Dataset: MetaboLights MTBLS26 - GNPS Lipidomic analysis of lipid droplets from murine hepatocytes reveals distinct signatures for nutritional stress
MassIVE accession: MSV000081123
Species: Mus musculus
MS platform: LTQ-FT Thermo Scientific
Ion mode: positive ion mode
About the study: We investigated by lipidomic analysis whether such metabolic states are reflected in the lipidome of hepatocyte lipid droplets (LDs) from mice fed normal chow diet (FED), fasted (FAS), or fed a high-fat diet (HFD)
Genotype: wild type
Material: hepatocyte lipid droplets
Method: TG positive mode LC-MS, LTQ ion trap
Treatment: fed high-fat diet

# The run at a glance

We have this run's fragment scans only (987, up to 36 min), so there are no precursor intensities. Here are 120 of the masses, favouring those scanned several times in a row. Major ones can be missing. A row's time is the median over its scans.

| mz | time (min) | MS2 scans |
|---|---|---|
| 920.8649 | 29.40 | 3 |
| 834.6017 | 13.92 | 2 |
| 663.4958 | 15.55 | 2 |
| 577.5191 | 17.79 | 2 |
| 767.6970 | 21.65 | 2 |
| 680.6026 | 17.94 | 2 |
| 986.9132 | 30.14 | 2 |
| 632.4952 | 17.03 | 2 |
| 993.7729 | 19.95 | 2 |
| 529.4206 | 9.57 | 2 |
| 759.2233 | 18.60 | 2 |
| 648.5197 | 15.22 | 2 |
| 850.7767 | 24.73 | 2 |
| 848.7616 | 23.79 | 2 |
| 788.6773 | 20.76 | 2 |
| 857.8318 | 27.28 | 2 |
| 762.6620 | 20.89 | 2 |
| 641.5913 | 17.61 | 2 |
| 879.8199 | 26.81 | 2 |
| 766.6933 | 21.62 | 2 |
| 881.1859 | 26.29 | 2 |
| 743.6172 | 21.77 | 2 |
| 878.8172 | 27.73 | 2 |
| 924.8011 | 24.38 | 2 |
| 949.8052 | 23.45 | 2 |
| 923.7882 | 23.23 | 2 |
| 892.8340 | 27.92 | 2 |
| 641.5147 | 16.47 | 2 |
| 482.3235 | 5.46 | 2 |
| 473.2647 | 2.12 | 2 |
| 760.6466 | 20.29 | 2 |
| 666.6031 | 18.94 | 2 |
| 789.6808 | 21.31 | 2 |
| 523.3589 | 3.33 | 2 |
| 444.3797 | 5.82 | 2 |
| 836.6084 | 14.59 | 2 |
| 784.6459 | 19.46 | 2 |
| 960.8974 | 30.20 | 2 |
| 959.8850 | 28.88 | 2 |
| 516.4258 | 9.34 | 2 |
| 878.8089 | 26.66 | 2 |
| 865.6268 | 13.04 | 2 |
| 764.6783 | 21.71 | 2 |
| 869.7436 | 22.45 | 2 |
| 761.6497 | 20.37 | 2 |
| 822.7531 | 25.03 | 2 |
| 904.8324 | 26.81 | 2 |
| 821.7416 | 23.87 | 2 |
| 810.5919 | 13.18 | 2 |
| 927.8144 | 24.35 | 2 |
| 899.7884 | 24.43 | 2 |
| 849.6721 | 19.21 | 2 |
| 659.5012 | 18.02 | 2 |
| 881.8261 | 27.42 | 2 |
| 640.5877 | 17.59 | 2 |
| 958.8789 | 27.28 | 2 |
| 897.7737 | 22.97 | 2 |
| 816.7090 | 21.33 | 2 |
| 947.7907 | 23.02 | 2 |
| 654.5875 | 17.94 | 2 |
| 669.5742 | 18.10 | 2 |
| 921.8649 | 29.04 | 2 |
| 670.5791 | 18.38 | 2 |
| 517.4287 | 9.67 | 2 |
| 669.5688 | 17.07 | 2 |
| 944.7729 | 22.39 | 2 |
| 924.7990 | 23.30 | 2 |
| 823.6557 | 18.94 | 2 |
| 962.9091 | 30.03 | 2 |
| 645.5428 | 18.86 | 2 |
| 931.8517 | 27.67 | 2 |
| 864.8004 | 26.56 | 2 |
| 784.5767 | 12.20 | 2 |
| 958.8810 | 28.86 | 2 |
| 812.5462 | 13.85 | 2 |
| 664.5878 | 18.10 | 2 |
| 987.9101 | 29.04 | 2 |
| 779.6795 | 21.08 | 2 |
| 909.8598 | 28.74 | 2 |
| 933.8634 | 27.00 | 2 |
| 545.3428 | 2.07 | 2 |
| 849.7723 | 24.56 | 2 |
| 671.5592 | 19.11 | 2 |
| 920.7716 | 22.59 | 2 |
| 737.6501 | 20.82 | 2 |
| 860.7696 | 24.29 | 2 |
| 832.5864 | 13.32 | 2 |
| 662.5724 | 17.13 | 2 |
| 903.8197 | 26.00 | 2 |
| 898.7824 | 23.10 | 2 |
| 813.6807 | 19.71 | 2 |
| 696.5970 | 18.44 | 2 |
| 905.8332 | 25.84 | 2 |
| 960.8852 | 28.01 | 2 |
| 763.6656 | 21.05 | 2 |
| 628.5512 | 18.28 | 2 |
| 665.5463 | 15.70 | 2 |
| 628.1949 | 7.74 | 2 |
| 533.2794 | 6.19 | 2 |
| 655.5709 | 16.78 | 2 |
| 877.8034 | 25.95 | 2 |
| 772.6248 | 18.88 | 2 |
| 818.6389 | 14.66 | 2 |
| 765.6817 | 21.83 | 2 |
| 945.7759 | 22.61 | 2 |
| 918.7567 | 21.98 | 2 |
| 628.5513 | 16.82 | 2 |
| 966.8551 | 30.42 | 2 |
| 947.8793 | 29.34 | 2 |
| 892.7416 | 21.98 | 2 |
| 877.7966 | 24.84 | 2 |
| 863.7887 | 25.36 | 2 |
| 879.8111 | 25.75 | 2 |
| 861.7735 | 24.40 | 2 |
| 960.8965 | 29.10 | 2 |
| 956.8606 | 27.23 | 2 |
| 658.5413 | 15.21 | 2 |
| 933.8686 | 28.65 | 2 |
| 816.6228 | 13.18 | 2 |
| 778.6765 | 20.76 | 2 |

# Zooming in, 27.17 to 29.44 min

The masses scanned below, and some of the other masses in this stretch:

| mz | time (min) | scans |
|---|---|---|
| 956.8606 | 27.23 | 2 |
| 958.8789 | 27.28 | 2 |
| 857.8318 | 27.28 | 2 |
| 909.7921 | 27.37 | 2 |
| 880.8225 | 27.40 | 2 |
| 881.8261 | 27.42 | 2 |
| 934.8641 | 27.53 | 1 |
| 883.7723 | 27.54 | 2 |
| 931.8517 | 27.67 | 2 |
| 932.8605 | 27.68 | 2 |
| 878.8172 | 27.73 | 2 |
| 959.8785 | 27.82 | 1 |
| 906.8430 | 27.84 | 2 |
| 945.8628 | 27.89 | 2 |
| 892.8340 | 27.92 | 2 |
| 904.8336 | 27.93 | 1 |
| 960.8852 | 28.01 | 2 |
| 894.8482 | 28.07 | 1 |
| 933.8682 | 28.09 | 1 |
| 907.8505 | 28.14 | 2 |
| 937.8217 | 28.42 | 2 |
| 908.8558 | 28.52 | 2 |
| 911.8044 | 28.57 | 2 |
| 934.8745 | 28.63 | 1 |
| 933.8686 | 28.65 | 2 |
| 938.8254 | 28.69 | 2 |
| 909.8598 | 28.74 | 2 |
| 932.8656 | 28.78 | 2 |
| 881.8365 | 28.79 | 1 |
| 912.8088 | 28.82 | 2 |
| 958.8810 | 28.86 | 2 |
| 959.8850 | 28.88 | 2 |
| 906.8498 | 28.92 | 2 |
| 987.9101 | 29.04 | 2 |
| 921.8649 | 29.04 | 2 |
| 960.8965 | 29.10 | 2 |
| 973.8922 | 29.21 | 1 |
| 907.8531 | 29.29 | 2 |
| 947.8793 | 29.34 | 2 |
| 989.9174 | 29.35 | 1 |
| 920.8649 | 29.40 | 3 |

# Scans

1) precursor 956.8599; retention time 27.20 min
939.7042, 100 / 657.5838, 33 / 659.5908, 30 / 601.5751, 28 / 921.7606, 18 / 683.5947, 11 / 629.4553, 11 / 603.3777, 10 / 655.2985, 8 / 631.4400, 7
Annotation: Composition C61H114NO6+; not identified further. Some main peaks are unassigned, so the spectrum may be mixed.

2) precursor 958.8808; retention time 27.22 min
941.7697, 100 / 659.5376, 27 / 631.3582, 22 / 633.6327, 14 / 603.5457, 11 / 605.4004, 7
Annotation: Best ion formula, uncertain: C61H116NO6+. Some main peaks are unassigned, so the spectrum may be mixed.

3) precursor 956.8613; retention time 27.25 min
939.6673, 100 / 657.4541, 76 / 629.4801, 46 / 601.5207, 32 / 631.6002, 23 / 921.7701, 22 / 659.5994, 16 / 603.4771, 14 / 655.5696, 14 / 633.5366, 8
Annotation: Best ion formula, uncertain: C61H114NO6+. Some main peaks are unassigned, so the spectrum may be mixed.

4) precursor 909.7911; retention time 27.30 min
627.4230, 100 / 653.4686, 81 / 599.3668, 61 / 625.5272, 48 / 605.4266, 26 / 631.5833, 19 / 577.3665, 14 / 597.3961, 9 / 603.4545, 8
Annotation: Best ion formula, uncertain: C57H106NaO6+. Another ion of the same compound would help confirm this. Some main peaks are unassigned, so the spectrum may be mixed.

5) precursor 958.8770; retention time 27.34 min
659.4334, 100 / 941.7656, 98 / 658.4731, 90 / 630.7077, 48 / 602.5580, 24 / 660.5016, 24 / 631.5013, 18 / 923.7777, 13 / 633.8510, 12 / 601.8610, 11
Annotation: Best ion formula, uncertain: C61H116NO6+. This scan alone may not settle the call. Some main peaks are unassigned, so the spectrum may be mixed.

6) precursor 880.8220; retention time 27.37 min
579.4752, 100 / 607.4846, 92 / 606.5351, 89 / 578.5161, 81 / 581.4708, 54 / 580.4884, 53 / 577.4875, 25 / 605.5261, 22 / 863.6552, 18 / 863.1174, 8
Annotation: Best ion formula, uncertain: C55H108NO6+. What was isolated is the M+2 isotope of that ion.

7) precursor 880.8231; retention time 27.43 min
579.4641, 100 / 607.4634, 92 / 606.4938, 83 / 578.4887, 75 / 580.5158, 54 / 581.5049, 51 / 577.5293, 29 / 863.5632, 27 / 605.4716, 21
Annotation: Best ion formula, uncertain: C55H108NO6+. What was isolated is the M+2 isotope of that ion.

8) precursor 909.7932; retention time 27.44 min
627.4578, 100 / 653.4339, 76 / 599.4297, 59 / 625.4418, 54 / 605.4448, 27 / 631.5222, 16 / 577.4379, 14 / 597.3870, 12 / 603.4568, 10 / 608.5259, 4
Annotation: Best ion formula, uncertain: C57H106NaO6+.
Peak assignments: m/z 599.4297 C35H60NaO6+ | m/z 627.4578 C37H64NaO6+ | m/z 631.5222 C38H72NaO5+

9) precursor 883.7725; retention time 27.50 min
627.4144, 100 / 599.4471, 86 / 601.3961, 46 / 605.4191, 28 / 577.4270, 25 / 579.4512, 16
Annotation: Best ion formula, uncertain: C55H104NaO6+. Another ion of the same compound would help confirm this. Some main peaks are unassigned, so the spectrum may be mixed.

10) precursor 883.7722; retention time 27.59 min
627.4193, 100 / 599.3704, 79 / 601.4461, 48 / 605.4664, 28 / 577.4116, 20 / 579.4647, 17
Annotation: Best ion formula, uncertain: C55H104NaO6+. Another ion of the same compound would help confirm this. Some main peaks are unassigned, so the spectrum may be mixed.

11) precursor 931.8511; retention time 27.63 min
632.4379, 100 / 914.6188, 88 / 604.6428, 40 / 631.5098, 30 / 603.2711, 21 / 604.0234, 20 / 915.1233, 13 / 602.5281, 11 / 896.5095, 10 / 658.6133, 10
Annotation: Best ion formula, uncertain: C59H112NO6+. What was isolated is the M+1 isotope of that ion.

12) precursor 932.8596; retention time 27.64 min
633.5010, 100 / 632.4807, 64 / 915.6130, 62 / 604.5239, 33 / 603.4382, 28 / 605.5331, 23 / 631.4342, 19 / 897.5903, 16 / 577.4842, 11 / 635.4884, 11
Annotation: Best ion formula, uncertain: C59H114NO6+. Some main peaks are unassigned, so the spectrum may be mixed.

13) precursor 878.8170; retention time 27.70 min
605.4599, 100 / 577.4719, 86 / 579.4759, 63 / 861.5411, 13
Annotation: Best ion formula, uncertain: C55H108NO6+. This scan alone may not settle the call. Some main peaks are unassigned, so the spectrum may be mixed.

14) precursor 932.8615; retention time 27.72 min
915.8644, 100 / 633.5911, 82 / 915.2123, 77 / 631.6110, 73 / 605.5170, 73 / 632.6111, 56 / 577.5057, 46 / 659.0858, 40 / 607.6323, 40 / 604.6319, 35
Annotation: Best ion formula, uncertain: C59H114NO6+.

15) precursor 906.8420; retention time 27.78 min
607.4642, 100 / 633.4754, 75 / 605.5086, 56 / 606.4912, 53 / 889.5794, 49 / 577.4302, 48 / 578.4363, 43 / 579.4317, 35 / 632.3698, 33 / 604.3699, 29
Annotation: Best ion formula, uncertain: C57H112NO6+. This scan alone may not settle the call. Some main peaks are unassigned, so the spectrum may be mixed.

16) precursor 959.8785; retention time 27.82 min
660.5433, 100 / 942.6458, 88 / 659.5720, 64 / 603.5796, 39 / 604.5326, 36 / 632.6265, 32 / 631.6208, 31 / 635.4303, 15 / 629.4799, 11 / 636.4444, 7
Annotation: Best ion formula, uncertain: C61H116NO6+. What was isolated is the M+1 isotope of that ion.

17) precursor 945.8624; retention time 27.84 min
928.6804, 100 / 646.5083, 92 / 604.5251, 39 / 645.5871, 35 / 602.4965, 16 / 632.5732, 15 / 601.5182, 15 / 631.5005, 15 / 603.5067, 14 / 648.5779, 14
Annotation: Best ion formula, uncertain: C59H113N2O6+. Another ion of the same compound would help confirm this. Some main peaks are unassigned, so the spectrum may be mixed.

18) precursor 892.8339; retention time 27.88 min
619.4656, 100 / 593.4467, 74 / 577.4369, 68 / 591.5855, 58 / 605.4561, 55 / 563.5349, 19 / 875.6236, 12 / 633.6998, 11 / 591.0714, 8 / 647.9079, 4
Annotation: Best ion formula, uncertain: C56H110NO6+. This scan alone may not settle the call. Some main peaks are unassigned, so the spectrum may be mixed.

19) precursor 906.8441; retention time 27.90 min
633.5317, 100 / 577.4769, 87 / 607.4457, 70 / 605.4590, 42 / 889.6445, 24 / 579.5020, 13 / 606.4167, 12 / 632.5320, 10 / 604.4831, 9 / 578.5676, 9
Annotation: Best ion formula, uncertain: C57H112NO6+. Some main peaks are unassigned, so the spectrum may be mixed.

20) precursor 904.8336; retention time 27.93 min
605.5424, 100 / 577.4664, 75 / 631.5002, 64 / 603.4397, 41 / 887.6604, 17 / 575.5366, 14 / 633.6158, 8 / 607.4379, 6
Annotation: Best ion formula, uncertain: C57H110NO6+. Confidence 0.75.
Peak assignments: m/z 575.5366 C38H71O3+ | m/z 633.6158 C42H81O3+

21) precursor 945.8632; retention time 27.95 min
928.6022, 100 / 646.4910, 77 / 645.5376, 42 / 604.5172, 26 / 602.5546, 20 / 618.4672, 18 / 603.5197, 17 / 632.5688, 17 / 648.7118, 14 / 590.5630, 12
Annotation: Best ion formula, uncertain: C59H113N2O6+. Another ion of the same compound would help confirm this. Some main peaks are unassigned, so the spectrum may be mixed.

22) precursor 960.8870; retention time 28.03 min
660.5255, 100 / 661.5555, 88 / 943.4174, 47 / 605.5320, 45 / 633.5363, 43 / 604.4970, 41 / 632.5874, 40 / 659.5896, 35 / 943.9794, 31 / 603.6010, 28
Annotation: Best ion formula, uncertain: C61H118NO6+. This scan alone may not settle the call. Some main peaks are unassigned, so the spectrum may be mixed.

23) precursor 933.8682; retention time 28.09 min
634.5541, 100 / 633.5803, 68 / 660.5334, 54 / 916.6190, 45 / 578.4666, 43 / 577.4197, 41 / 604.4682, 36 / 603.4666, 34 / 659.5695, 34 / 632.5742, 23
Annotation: Best ion formula, uncertain: C59H114NO6+. What was isolated is the M+1 isotope of that ion.

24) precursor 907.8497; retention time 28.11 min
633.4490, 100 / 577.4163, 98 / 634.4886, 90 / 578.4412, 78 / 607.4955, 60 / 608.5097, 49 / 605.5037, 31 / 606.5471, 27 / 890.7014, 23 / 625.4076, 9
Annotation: Best ion formula, uncertain: C57H112NO6+. What was isolated is the M+1 isotope of that ion.

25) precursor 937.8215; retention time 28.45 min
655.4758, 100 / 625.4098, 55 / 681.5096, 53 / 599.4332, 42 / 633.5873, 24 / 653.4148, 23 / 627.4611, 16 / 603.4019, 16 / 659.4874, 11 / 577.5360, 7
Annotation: Best ion formula, uncertain: C61H109O6+. Some main peaks are unassigned, so the spectrum may be mixed.

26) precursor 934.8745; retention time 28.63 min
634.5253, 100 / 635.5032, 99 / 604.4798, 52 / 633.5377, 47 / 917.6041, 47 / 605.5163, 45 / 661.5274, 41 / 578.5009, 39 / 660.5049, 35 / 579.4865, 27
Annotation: Best ion formula, uncertain: C59H116NO6+. This scan alone may not settle the call. Some main peaks are unassigned, so the spectrum may be mixed.

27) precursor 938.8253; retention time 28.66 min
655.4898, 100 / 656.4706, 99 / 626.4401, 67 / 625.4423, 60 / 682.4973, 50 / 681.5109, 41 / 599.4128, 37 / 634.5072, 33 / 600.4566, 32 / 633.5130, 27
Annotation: Best ion formula, uncertain: C61H109O6+. What was isolated is the M+1 isotope of that ion.

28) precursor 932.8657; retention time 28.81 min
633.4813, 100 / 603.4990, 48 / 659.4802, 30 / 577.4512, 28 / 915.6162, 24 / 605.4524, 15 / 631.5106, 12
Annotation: Best ion formula, uncertain: C59H114NO6+. Some main peaks are unassigned, so the spectrum may be mixed.

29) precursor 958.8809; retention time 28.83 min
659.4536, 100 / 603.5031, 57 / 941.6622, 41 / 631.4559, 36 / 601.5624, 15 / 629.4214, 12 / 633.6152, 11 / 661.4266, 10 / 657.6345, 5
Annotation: Best ion formula, uncertain: C61H116NO6+. Some main peaks are unassigned, so the spectrum may be mixed.

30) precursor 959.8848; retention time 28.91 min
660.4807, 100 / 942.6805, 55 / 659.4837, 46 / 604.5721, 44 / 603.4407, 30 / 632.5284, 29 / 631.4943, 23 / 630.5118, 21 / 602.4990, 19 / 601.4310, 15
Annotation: Best ion formula, uncertain: C61H116NO6+. What was isolated is the M+1 isotope of that ion.

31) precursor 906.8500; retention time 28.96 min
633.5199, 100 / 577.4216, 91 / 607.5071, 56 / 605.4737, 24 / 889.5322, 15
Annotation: Best ion formula, uncertain: C57H112NO6+. This scan alone may not settle the call. Some main peaks are unassigned, so the spectrum may be mixed.

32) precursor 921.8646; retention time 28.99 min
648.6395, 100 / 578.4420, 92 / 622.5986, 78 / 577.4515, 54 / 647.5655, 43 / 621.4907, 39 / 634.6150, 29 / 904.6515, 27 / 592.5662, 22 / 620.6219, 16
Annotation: Best ion formula, uncertain: C58H114NO6+. What was isolated is the M+1 isotope of that ion.

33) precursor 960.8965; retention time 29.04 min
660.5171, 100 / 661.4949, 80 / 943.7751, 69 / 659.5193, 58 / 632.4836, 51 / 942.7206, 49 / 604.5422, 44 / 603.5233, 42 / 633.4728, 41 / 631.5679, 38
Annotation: Best ion formula, uncertain: C61H118NO6+. Some main peaks are unassigned, so the spectrum may be mixed.

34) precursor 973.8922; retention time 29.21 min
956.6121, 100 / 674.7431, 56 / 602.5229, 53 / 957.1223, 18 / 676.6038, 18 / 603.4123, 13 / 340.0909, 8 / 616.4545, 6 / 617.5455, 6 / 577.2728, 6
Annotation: Best ion formula, uncertain: C61H117N2O6+. Another ion of the same compound would help confirm this. Some main peaks are unassigned, so the spectrum may be mixed.

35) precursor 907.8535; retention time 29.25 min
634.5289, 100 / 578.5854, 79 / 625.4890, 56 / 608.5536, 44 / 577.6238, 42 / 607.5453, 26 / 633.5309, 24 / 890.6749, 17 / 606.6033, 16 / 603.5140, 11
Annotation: Best ion formula, uncertain: C57H112NO6+. What was isolated is the M+1 isotope of that ion.

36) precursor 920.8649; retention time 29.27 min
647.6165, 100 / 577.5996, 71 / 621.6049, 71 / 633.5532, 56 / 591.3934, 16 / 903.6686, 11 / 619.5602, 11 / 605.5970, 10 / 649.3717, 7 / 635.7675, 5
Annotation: Best ion formula, uncertain: C58H114NO6+. Confidence 0.80.
Peak assignments: m/z 619.5602 C40H75O4+

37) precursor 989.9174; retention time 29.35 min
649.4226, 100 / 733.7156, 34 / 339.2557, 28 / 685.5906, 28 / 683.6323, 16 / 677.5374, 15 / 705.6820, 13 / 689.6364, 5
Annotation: Best ion formula, uncertain: C62H121N2O6+. Another ion of the same compound would help confirm this. Some main peaks are unassigned, so the spectrum may be mixed.

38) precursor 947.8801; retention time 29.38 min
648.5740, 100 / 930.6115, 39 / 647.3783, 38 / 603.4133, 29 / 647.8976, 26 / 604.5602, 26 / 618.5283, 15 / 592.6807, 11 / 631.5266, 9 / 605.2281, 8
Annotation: Best ion formula, uncertain: C60H116NO6+. What was isolated is the M+1 isotope of that ion.

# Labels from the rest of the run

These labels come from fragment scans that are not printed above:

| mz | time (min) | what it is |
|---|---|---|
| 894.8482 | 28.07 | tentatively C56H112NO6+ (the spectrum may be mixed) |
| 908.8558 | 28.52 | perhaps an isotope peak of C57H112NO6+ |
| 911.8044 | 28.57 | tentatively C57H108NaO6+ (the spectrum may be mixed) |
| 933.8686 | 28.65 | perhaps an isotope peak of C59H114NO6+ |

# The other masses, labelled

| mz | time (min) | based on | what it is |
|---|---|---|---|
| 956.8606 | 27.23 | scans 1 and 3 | probably C61H114NO6+ (the spectrum may be mixed) |
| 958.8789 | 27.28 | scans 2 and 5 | tentatively C61H116NO6+ (the spectrum may be mixed) |
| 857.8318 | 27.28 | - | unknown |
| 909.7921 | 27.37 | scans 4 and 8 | tentatively C57H106NaO6+ (the spectrum may be mixed) |
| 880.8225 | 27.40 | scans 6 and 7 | perhaps an isotope peak of C55H108NO6+ |
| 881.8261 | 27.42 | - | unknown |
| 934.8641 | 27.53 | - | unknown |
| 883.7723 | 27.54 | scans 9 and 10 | tentatively C55H104NaO6+ (the spectrum may be mixed) |
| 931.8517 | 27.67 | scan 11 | perhaps an isotope peak of C59H112NO6+ |
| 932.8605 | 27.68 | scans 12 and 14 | tentatively C59H114NO6+ (the spectrum may be mixed) |
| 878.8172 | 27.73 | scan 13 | tentatively C55H108NO6+ (the spectrum may be mixed) |
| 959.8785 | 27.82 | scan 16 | perhaps an isotope peak of C61H116NO6+ |
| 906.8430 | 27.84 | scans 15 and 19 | tentatively C57H112NO6+ (the spectrum may be mixed) |
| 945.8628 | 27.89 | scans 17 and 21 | tentatively C59H113N2O6+ (the spectrum may be mixed) |
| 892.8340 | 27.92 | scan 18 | tentatively C56H110NO6+ (the spectrum may be mixed) |
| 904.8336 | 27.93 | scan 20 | tentatively C57H110NO6+ |
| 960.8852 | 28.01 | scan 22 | tentatively C61H118NO6+ (the spectrum may be mixed) |
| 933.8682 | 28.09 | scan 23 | perhaps an isotope peak of C59H114NO6+ |
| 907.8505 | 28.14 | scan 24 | perhaps an isotope peak of C57H112NO6+ |
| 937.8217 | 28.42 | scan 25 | tentatively C61H109O6+ (the spectrum may be mixed) |
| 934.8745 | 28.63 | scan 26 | tentatively C59H116NO6+ (the spectrum may be mixed) |
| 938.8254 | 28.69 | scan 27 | perhaps an isotope peak of C61H109O6+ |
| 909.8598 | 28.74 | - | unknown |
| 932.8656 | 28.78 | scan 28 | tentatively C59H114NO6+ (the spectrum may be mixed) |
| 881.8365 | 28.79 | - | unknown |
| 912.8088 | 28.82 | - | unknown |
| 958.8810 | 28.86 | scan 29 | tentatively C61H116NO6+ (the spectrum may be mixed) |
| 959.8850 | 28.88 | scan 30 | perhaps an isotope peak of C61H116NO6+ |
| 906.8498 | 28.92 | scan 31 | tentatively C57H112NO6+ (the spectrum may be mixed) |
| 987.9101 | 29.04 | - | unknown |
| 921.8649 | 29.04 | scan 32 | perhaps an isotope peak of C58H114NO6+ |
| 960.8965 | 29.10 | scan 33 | tentatively C61H118NO6+ (the spectrum may be mixed) |
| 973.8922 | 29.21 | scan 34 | tentatively C61H117N2O6+ (the spectrum may be mixed) |
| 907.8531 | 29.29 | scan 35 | perhaps an isotope peak of C57H112NO6+ |
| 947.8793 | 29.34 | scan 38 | perhaps an isotope peak of C60H116NO6+ |
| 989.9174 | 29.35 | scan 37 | tentatively C62H121N2O6+ (the spectrum may be mixed) |
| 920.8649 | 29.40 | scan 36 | tentatively C58H114NO6+ |